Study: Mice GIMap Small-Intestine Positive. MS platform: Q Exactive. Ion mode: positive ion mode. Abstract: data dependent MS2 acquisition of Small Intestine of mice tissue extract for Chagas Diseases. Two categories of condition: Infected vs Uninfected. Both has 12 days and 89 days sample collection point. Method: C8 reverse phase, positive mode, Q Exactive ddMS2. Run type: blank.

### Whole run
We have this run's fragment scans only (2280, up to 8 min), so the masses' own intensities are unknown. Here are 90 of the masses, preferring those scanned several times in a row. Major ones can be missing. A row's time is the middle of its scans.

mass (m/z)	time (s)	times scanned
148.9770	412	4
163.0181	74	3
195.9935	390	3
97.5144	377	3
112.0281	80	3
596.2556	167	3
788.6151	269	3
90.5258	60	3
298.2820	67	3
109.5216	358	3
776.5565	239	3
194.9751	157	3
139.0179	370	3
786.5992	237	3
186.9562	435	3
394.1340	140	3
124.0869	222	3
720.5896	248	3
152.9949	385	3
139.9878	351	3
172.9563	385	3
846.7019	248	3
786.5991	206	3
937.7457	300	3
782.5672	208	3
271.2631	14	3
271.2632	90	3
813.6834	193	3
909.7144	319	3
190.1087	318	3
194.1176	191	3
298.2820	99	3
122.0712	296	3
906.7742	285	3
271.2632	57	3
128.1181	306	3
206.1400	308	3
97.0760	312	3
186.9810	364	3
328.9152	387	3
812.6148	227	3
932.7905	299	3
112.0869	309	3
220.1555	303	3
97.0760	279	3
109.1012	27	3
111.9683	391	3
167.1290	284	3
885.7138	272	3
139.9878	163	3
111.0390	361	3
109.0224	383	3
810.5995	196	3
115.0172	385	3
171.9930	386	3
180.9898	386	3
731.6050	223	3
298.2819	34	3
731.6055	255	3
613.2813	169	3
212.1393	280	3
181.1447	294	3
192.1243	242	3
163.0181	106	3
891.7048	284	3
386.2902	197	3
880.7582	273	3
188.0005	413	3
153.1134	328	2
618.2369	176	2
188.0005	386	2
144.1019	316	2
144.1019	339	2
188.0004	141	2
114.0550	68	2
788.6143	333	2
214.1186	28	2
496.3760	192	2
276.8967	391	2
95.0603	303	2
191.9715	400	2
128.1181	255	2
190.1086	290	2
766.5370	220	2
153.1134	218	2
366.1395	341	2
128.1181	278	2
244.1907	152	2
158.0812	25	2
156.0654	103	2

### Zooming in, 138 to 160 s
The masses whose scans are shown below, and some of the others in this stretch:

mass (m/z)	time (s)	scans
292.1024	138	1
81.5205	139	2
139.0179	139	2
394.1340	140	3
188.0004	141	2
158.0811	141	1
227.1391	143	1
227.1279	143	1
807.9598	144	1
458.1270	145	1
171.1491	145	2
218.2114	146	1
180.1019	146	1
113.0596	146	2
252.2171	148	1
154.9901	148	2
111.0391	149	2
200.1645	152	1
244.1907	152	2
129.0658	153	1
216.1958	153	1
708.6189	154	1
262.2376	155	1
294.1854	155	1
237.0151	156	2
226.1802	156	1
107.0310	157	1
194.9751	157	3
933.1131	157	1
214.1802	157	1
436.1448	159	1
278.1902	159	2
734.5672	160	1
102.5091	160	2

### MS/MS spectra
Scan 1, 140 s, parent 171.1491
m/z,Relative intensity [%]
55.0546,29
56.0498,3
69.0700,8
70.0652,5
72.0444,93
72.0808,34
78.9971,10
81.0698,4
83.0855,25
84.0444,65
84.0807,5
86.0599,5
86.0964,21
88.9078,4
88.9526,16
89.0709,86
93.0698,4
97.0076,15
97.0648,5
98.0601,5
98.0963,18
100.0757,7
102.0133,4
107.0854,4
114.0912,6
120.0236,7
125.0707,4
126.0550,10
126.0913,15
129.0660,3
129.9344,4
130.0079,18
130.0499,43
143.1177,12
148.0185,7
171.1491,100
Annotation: Likely formula C9H18N2O ([M+H]+, ion C9H19N2O+). Confidence 0.85.
Assigned peaks:
  m/z 55.0546 C4H7+
  m/z 69.0700 C5H9+
  m/z 70.0652 C4H8N+
  m/z 72.0444 C3H6NO+ (C6H13N lost)
  m/z 72.0808 C4H10N+ (C5H9NO lost)
  m/z 81.0698 C6H9+ (C3H10N2O lost)
  m/z 83.0855 C6H11+ (C3H8N2O lost)
  m/z 84.0444 C4H6NO+ (C5H13N lost)
  m/z 84.0807 C5H10N+ (C4H9NO lost)
  m/z 86.0599 C4H8NO+ (C5H11N lost)
  m/z 86.0964 C5H12N+ (C4H7NO lost)
  m/z 89.0709 C3H9N2O+ (C6H10 lost)
  m/z 93.0698 C7H9+
  m/z 97.0648 C6H9O+ (C3H10N2 lost)
  m/z 98.0601 C5H8NO+ (C4H11N lost)
  m/z 98.0963 C6H12N+ (C3H7NO lost)
  m/z 100.0757 C5H10NO+ (C4H9N lost)
  m/z 107.0854 C8H11+
  m/z 114.0912 C6H12NO+ (C3H7N lost)
  m/z 126.0913 C7H12NO+ (C2H7N lost)
  m/z 143.1177 C7H15N2O+ (C2H4 lost)
  m/z 171.1491 precursor
Structure candidates for C9H18N2O [M+H]+, most likely first:
  3-Cyclohexyl-1,1-dimethylurea, CN(C)C(=O)NC1CCCCC1 (23%)
  not listed (77%)

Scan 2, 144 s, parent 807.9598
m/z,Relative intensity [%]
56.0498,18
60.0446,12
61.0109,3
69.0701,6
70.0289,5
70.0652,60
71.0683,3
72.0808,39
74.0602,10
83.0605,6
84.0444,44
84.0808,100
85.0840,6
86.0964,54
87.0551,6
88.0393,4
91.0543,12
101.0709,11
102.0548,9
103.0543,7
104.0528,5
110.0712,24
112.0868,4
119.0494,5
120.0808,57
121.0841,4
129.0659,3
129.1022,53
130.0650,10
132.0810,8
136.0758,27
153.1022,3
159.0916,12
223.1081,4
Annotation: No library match. Formula: undetermined. Low-mass fragments fit 159.0916 C10H11N2+, 136.0758 C8H10NO+, 132.0810 C9H10N+, 130.0650 C9H8N+, 129.1022 C6H13N2O+, 120.0808 C8H10N+, 110.0712 C5H8N3+, 103.0543 C8H7+, 102.0548 C4H8NO2+, 101.0709 C4H9N2O+, 91.0543 C7H7+, 87.0551 C3H7N2O+, 86.0964 C5H12N+, 84.0808 C5H10N+, 84.0444 C4H6NO+, 83.0605 C4H7N2+, 74.0602 C3H8NO+, 72.0808 C4H10N+, 70.0652 C4H8N+, 69.0701 C5H9+, 60.0446 C2H6NO+, 56.0498 C3H6N+. Commonly read as 136.0758 (tyrosine immonium), 120.0808 (phenylalanine immonium), 110.0712 (histidine immonium), though other structures fit.

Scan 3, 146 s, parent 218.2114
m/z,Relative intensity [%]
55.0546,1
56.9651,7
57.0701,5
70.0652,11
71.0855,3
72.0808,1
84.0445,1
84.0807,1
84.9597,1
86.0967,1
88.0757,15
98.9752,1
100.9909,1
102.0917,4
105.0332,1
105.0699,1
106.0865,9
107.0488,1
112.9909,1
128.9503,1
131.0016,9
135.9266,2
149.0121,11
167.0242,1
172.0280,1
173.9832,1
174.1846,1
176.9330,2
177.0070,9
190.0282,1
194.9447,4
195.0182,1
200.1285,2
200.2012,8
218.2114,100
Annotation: Composition C12H28NO2+; not identified further. Confidence 1.00.
Assigned peaks:
  m/z 55.0546 C4H7+
  m/z 57.0701 C4H9+
  m/z 71.0855 C5H11+
  m/z 174.1846 C10H24NO+ (C2H4O lost)
  m/z 200.2012 C12H26NO+ (H2O lost)
  m/z 218.2114 precursor

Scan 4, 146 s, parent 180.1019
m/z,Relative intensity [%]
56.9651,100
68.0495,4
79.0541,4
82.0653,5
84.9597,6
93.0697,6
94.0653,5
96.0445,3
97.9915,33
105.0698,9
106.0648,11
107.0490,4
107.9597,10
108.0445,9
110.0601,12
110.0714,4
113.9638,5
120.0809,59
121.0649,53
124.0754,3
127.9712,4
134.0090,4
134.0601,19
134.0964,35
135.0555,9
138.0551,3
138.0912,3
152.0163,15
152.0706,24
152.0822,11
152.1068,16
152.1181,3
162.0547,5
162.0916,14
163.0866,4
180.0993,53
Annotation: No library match. Formula: undetermined. Losses from the precursor: C2H4 to 152.0706, CH2O2 to 134.0964, C2H6O to 134.0601, C2H4O2 to 120.0809. Low-mass fragments fit 152.1068 C9H14NO+, 152.0822 C7H10N3O+, 152.0706 C8H10NO2+, 134.0964 C9H12N+, 121.0649 C8H9O+, 120.0809 C8H10N+, 110.0601 C6H8NO+, 108.0445 C6H6NO+, 106.0648 C7H8N+, 105.0698 C8H9+, 93.0697 C7H9+, 82.0653 C5H8N+. Commonly read as 120.0809 (phenylalanine immonium), though other structures fit.

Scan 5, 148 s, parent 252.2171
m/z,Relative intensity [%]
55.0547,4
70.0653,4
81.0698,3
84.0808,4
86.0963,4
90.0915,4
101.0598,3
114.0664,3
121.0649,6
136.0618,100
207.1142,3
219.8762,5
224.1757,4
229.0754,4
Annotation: Tentative composition C12H30NO4+. This scan alone may not settle the call.

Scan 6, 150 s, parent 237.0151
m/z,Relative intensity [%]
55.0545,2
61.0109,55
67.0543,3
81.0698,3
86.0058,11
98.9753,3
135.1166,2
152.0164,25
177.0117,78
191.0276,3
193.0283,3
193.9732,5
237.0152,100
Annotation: [M+H]+ of C10H8N2OS2; best candidate, uncertain: 2-(4,5-dihydro-1,3-thiazol-2-yl)-1,3-benzothiazol-6-ol, Oc1ccc2nc(C3=NCCS3)sc2c1. Confidence 0.52. Class: Benzothiazoles.
Assigned peaks:
  m/z 61.0109 C2H5S+
  m/z 86.0058 C3H4NS+
  m/z 152.0164 C7H6NOS+ (C3H3NS lost)
  m/z 177.0117 C8H5N2OS+ (C2H4S lost)
  m/z 191.0276 C9H7N2OS+ (CH2S lost)
  m/z 237.0152 precursor
Structure candidates for C10H8N2OS2 [M+H]+, most likely first:
  2-(4,5-dihydro-1,3-thiazol-2-yl)-1,3-benzothiazol-6-ol, Oc1ccc2nc(C3=NCCS3)sc2c1 (52%)
  2-(4,5-dihydro-1,3-thiazol-2-yl)-1,2-benzothiazol-3-one, O=c1c2ccccc2sn1C1=NCCS1 (4%)
  2-(4,5-dihydro-1,3-thiazol-2-yl)-1,3-benzothiazol-4-ol, Oc1cccc2sc(C3=NCCS3)nc12 (4%)
  not listed (40%)

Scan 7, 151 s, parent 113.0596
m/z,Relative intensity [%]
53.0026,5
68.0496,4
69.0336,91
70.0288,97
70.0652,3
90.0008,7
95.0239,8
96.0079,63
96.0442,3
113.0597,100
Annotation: Composition C6H9O2+; not identified further.

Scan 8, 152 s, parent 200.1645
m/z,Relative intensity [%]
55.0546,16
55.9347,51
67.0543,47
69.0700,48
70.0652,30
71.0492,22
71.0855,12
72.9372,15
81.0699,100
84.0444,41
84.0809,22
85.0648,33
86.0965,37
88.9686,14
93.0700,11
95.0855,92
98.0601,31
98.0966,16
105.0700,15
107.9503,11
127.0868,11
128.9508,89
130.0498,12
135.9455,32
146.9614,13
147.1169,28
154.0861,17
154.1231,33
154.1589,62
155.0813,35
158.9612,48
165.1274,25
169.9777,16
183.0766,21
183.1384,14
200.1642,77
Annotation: Tentative composition C11H22NO2+. Confidence 0.69.
Assigned peaks:
  m/z 55.0546 C4H7+
  m/z 67.0543 C5H7+
  m/z 69.0700 C5H9+
  m/z 70.0652 C4H8N+
  m/z 71.0492 C4H7O+
  m/z 71.0855 C5H11+
  m/z 81.0699 C6H9+
  m/z 84.0444 C4H6NO+
  m/z 84.0809 C5H10N+
  m/z 85.0648 C5H9O+
  m/z 86.0965 C5H12N+
  m/z 93.0700 C7H9+
  m/z 95.0855 C7H11+
  m/z 98.0601 C5H8NO+
  m/z 98.0966 C6H12N+
  m/z 105.0700 C8H9+
  m/z 147.1169 C11H15+ (2 H2O + NH3 lost)
  m/z 154.1231 C9H16NO+ (C2H6O lost)
  m/z 154.1589 C10H20N+ (CH2O2 lost)
  m/z 165.1274 C11H17O+ (H2O + NH3 lost)
  m/z 183.1384 C11H19O2+ (NH3 lost)
  m/z 200.1642 precursor
Structure candidates for C11H21NO2 [M+H]+, most likely first:
  2-aminoundec-10-enoic acid, C=CCCCCCCCC(N)C(=O)O (14%)
  not listed (86%)

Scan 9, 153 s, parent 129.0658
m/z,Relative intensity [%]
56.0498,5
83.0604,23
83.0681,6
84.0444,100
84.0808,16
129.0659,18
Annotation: [M+H-H2O]+ of C5H10N2O3; probably Glutamine, NC(=O)CCC(N)C(=O)O or a near isomer. Confidence 0.82. Class: Carboxylic acids and derivatives.
Assigned peaks:
  m/z 56.0498 C3H6N+ (C2H3NO2 lost)
  m/z 83.0604 C4H7N2+ (CH2O2 lost)
  m/z 84.0444 C4H6NO+ (CH3NO lost)
  m/z 129.0659 precursor
Structure candidates for C5H10N2O3 [M+H-H2O]+, most likely first:
  Glutamine, NC(=O)CCC(N)C(=O)O (45%)
  not listed (55%)

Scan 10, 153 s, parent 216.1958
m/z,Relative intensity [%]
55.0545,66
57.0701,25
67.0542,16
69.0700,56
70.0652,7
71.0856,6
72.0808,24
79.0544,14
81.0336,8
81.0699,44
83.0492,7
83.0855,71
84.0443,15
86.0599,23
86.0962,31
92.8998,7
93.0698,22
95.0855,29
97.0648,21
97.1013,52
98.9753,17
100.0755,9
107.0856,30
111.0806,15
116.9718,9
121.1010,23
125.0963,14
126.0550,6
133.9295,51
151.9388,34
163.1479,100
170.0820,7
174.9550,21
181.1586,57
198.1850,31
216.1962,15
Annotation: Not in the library, but it fragments like 12-Hydroxy lauric acid (O=C(O)CCCCCCCCCCCO) offset by -0.9840 = +HN -O. 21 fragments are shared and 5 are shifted. That gives C12H25NO2 ([M+H]+). The formula is firmer than the structure.
Assigned peaks:
  m/z 55.0545 C4H7+
  m/z 57.0701 C4H9+
  m/z 67.0542 C5H7+
  m/z 69.0700 C5H9+
  m/z 70.0652 C4H8N+
  m/z 71.0856 C5H11+
  m/z 72.0808 C4H10N+
  m/z 79.0544 C6H7+
  m/z 81.0699 C6H9+
  m/z 83.0492 C5H7O+
  m/z 83.0855 C6H11+
  m/z 93.0698 C7H9+
  m/z 95.0855 C7H11+
  m/z 97.0648 C6H9O+
  m/z 97.1013 C7H13+
  m/z 100.0755 C5H10NO+
  m/z 107.0856 C8H11+
  m/z 111.0806 C7H11O+
  m/z 121.1010 C9H13+
  m/z 163.1479 C12H19+ (2 H2O + NH3 lost)
  m/z 181.1586 C12H21O+ (H2O + NH3 lost)
  m/z 198.1850 C12H24NO+ (H2O lost)
  m/z 216.1962 precursor

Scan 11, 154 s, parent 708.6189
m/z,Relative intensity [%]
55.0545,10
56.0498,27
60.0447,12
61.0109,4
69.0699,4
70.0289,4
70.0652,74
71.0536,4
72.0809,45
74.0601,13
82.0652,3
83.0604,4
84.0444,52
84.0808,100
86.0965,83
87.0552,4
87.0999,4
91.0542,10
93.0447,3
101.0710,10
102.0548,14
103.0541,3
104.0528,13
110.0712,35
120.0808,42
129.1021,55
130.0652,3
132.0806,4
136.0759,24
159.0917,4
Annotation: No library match. Formula: undetermined. Low-mass fragments fit 136.0759 C8H10NO+, 129.1021 C6H13N2O+, 120.0808 C8H10N+, 110.0712 C5H8N3+, 102.0548 C4H8NO2+, 101.0710 C4H9N2O+, 91.0542 C7H7+, 86.0965 C5H12N+, 84.0808 C5H10N+, 84.0444 C4H6NO+, 74.0601 C3H8NO+, 72.0809 C4H10N+, 70.0652 C4H8N+, 60.0447 C2H6NO+, 56.0498 C3H6N+, 55.0545 C4H7+. Commonly read as 136.0759 (tyrosine immonium), 120.0808 (phenylalanine immonium), 110.0712 (histidine immonium), though other structures fit.

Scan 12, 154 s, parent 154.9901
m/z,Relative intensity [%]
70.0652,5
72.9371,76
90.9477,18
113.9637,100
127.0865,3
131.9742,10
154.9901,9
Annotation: Reads as inorganic or metal-containing ion. Confidence 0.80.

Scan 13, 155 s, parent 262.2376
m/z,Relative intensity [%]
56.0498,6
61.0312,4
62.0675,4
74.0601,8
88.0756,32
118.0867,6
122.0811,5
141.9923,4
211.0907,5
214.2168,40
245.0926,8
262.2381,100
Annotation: [M+H]+ of C14H31NO3; a weak lead is N,N-bis(2-hydroxyethyl)decan-1-amine oxide, CCCCCCCCCC[N+]([O-])(CCO)CCO or something close to it. Confidence 0.61.
Assigned peaks:
  m/z 56.0498 C3H6N+
  m/z 74.0601 C3H8NO+
  m/z 88.0756 C4H10NO+
  m/z 118.0867 C5H12NO2+
  m/z 122.0811 C4H12NO3+
  m/z 214.2168 C13H28NO+ (CH4O2 lost)
  m/z 262.2381 precursor

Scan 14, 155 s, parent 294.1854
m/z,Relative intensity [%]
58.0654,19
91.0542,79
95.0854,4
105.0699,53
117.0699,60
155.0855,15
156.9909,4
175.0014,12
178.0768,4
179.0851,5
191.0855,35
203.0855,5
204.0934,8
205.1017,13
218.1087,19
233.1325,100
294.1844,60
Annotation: Likely Amitriptylinoxide, C[N+](C)([O-])CCC=C1c2ccccc2CCc2ccccc21 (C20H23NO, [M+H]+). Confidence 0.81. Class: Dibenzocycloheptenes.
Assigned peaks:
  m/z 58.0654 C3H8N+ dimethyliminium
  m/z 91.0542 C7H7+ benzyl/tropylium
  m/z 105.0699 C8H9+
  m/z 117.0699 C9H9+
  m/z 155.0855 C12H11+
  m/z 179.0851 C14H11+
  m/z 191.0855 C15H11+
  m/z 205.1017 C16H13+ (C4H11NO lost)
  m/z 218.1087 C17H14+•
  m/z 233.1325 C18H17+ (C2H7NO lost)
  m/z 294.1844 precursor
Structure candidates for C20H23NO [M+H]+, most likely first:
  Amitriptylinoxide, C[N+](C)([O-])CCC=C1c2ccccc2CCc2ccccc21 (81%)
  not listed (19%)

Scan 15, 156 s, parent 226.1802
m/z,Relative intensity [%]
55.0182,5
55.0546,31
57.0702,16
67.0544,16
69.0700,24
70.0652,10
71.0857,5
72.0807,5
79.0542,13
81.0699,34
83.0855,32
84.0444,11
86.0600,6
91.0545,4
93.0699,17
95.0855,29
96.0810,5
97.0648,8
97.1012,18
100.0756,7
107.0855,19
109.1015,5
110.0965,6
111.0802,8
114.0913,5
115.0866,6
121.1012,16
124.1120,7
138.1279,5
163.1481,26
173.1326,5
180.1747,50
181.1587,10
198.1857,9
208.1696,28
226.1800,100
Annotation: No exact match. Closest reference: FA 13:1;O2 ([M+H-H2O]+ 227.1642), shifted by -0.9840 (+HN -O). 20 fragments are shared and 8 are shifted. Ion formula C13H24NO2+. Suggests O replaced by NH (such as acid to amide). The formula is firmer than the structure.
Assigned peaks:
  m/z 55.0182 C3H3O+
  m/z 55.0546 C4H7+
  m/z 57.0702 C4H9+
  m/z 67.0544 C5H7+
  m/z 69.0700 C5H9+
  m/z 70.0652 C4H8N+
  m/z 71.0857 C5H11+
  m/z 72.0807 C4H10N+
  m/z 79.0542 C6H7+
  m/z 81.0699 C6H9+
  m/z 83.0855 C6H11+
  m/z 93.0699 C7H9+
  m/z 95.0855 C7H11+
  m/z 96.0810 C6H10N+
  m/z 97.0648 C6H9O+
  m/z 97.1012 C7H13+
  m/z 100.0756 C5H10NO+
  m/z 107.0855 C8H11+
  m/z 109.1015 C8H13+
  m/z 110.0965 C7H12N+
  m/z 111.0802 C7H11O+
  m/z 114.0913 C6H12NO+
  m/z 121.1012 C9H13+
  m/z 124.1120 C8H14N+
  m/z 138.1279 C9H16N+ (C4H8O2 lost)
  m/z 163.1481 C12H19+ (CH5NO2 lost)
  m/z 180.1747 C12H22N+ (CH2O2 lost)
  m/z 181.1587 C12H21O+ (CH3NO lost)
  m/z 226.1800 precursor

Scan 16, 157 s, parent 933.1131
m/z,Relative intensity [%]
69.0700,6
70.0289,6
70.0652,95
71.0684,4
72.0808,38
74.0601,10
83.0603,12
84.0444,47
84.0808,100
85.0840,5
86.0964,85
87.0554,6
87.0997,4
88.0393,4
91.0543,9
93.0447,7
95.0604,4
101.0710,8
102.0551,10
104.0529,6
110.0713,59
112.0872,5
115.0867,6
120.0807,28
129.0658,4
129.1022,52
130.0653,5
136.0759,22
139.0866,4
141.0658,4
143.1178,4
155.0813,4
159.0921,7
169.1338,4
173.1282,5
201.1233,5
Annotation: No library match. Formula: undetermined. Low-mass fragments fit 173.1282 C8H17N2O2+, 159.0921 C10H11N2+, 136.0759 C8H10NO+, 129.1022 C6H13N2O+, 120.0807 C8H10N+, 115.0867 C5H11N2O+, 112.0872 C5H10N3+, 110.0713 C5H8N3+, 102.0551 C4H8NO2+, 101.0710 C4H9N2O+, 93.0447 C5H5N2+, 91.0543 C7H7+, 87.0554 C3H7N2O+, 86.0964 C5H12N+, 84.0808 C5H10N+, 84.0444 C4H6NO+, 83.0603 C4H7N2+, 74.0601 C3H8NO+, 72.0808 C4H10N+, 70.0652 C4H8N+, 70.0289 C3H4NO+, 69.0700 C5H9+. Commonly read as 136.0759 (tyrosine immonium), 120.0807 (phenylalanine immonium), 110.0713 (histidine immonium), though other structures fit.

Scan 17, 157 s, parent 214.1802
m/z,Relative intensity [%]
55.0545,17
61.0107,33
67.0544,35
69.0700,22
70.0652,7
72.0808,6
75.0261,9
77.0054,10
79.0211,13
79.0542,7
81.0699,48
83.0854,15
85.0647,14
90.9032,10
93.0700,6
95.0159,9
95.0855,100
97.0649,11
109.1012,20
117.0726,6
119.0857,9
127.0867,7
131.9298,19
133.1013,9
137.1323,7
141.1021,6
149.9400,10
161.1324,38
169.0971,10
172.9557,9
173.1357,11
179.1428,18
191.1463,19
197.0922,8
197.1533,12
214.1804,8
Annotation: Composition C12H24NO2+; not identified further. Confidence 0.99.
Assigned peaks:
  m/z 55.0545 C4H7+
  m/z 67.0544 C5H7+
  m/z 69.0700 C5H9+
  m/z 70.0652 C4H8N+
  m/z 72.0808 C4H10N+
  m/z 79.0542 C6H7+
  m/z 81.0699 C6H9+
  m/z 83.0854 C6H11+
  m/z 85.0647 C5H9O+
  m/z 93.0700 C7H9+
  m/z 95.0855 C7H11+
  m/z 97.0649 C6H9O+
  m/z 109.1012 C8H13+
  m/z 119.0857 C9H11+
  m/z 133.1013 C10H13+
  m/z 137.1323 C10H17+ (C2H7NO2 lost)
  m/z 161.1324 C12H17+ (2 H2O + NH3 lost)
  m/z 179.1428 C12H19O+ (H2O + NH3 lost)
  m/z 197.1533 C12H21O2+ (NH3 lost)
  m/z 214.1804 precursor

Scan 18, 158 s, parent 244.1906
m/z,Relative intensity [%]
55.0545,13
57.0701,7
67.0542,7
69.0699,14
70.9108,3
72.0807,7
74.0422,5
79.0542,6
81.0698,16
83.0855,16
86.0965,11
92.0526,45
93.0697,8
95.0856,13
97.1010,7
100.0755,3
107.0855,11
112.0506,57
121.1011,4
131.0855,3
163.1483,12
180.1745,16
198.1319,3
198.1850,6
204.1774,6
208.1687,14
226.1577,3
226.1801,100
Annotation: Composition C13H26NO3+; not identified further. Confidence 1.00.
Assigned peaks:
  m/z 55.0545 C4H7+
  m/z 57.0701 C4H9+
  m/z 67.0542 C5H7+
  m/z 69.0699 C5H9+
  m/z 72.0807 C4H10N+
  m/z 79.0542 C6H7+
  m/z 81.0698 C6H9+
  m/z 83.0855 C6H11+
  m/z 86.0965 C5H12N+
  m/z 93.0697 C7H9+
  m/z 95.0856 C7H11+
  m/z 97.1010 C7H13+
  m/z 107.0855 C8H11+
  m/z 163.1483 C12H19+
  m/z 180.1745 C12H22N+ (CH2O2 + H2O lost)
  m/z 198.1850 C12H24NO+ (CH2O2 lost)
  m/z 208.1687 C13H22NO+ (2 H2O lost)
  m/z 226.1801 C13H24NO2+ (H2O lost)

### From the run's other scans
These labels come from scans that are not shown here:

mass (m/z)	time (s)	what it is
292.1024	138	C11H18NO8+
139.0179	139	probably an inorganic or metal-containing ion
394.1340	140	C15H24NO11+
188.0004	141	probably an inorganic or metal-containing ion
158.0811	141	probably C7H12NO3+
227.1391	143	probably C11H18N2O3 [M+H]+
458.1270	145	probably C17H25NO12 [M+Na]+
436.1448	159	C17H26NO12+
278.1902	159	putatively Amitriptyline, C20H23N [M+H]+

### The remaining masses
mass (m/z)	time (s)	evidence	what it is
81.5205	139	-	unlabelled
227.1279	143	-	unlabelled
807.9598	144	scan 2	unlabelled
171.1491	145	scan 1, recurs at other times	probably C9H18N2O [M+H]+ (perhaps background, or a peak's tail)
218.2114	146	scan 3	C12H28NO2+
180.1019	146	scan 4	unlabelled
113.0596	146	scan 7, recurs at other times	probably C6H9O2+ (perhaps background, or a peak's tail)
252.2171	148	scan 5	tentatively C12H30NO4+
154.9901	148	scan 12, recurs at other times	probably an inorganic or metal-containing ion (perhaps background, or a peak's tail)
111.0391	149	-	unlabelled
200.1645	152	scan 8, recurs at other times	tentatively C11H22NO2+ (perhaps background, or a peak's tail)
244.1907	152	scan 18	C13H26NO3+
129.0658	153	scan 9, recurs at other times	likely Glutamine or an isomer, C5H10N2O3 [M+H-H2O]+ (perhaps background, or a peak's tail)
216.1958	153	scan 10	probably C12H25NO2 [M+H]+
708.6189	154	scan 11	unlabelled
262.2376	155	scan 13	tentatively N,N-bis(2-hydroxyethyl)decan-1-amine oxide or an isomer, C14H31NO3 [M+H]+, usually a lab contaminant
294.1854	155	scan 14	likely Amitriptylinoxide, C20H23NO [M+H]+
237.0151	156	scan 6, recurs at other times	tentatively 2-(4,5-dihydro-1,3-thiazol-2-yl)-1,3-benzothiazol-6-ol, C10H8N2OS2 [M+H]+ (perhaps background, or a peak's tail)
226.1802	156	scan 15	C13H24NO2+
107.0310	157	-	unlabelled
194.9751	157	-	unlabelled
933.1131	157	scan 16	unlabelled
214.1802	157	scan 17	C12H24NO2+
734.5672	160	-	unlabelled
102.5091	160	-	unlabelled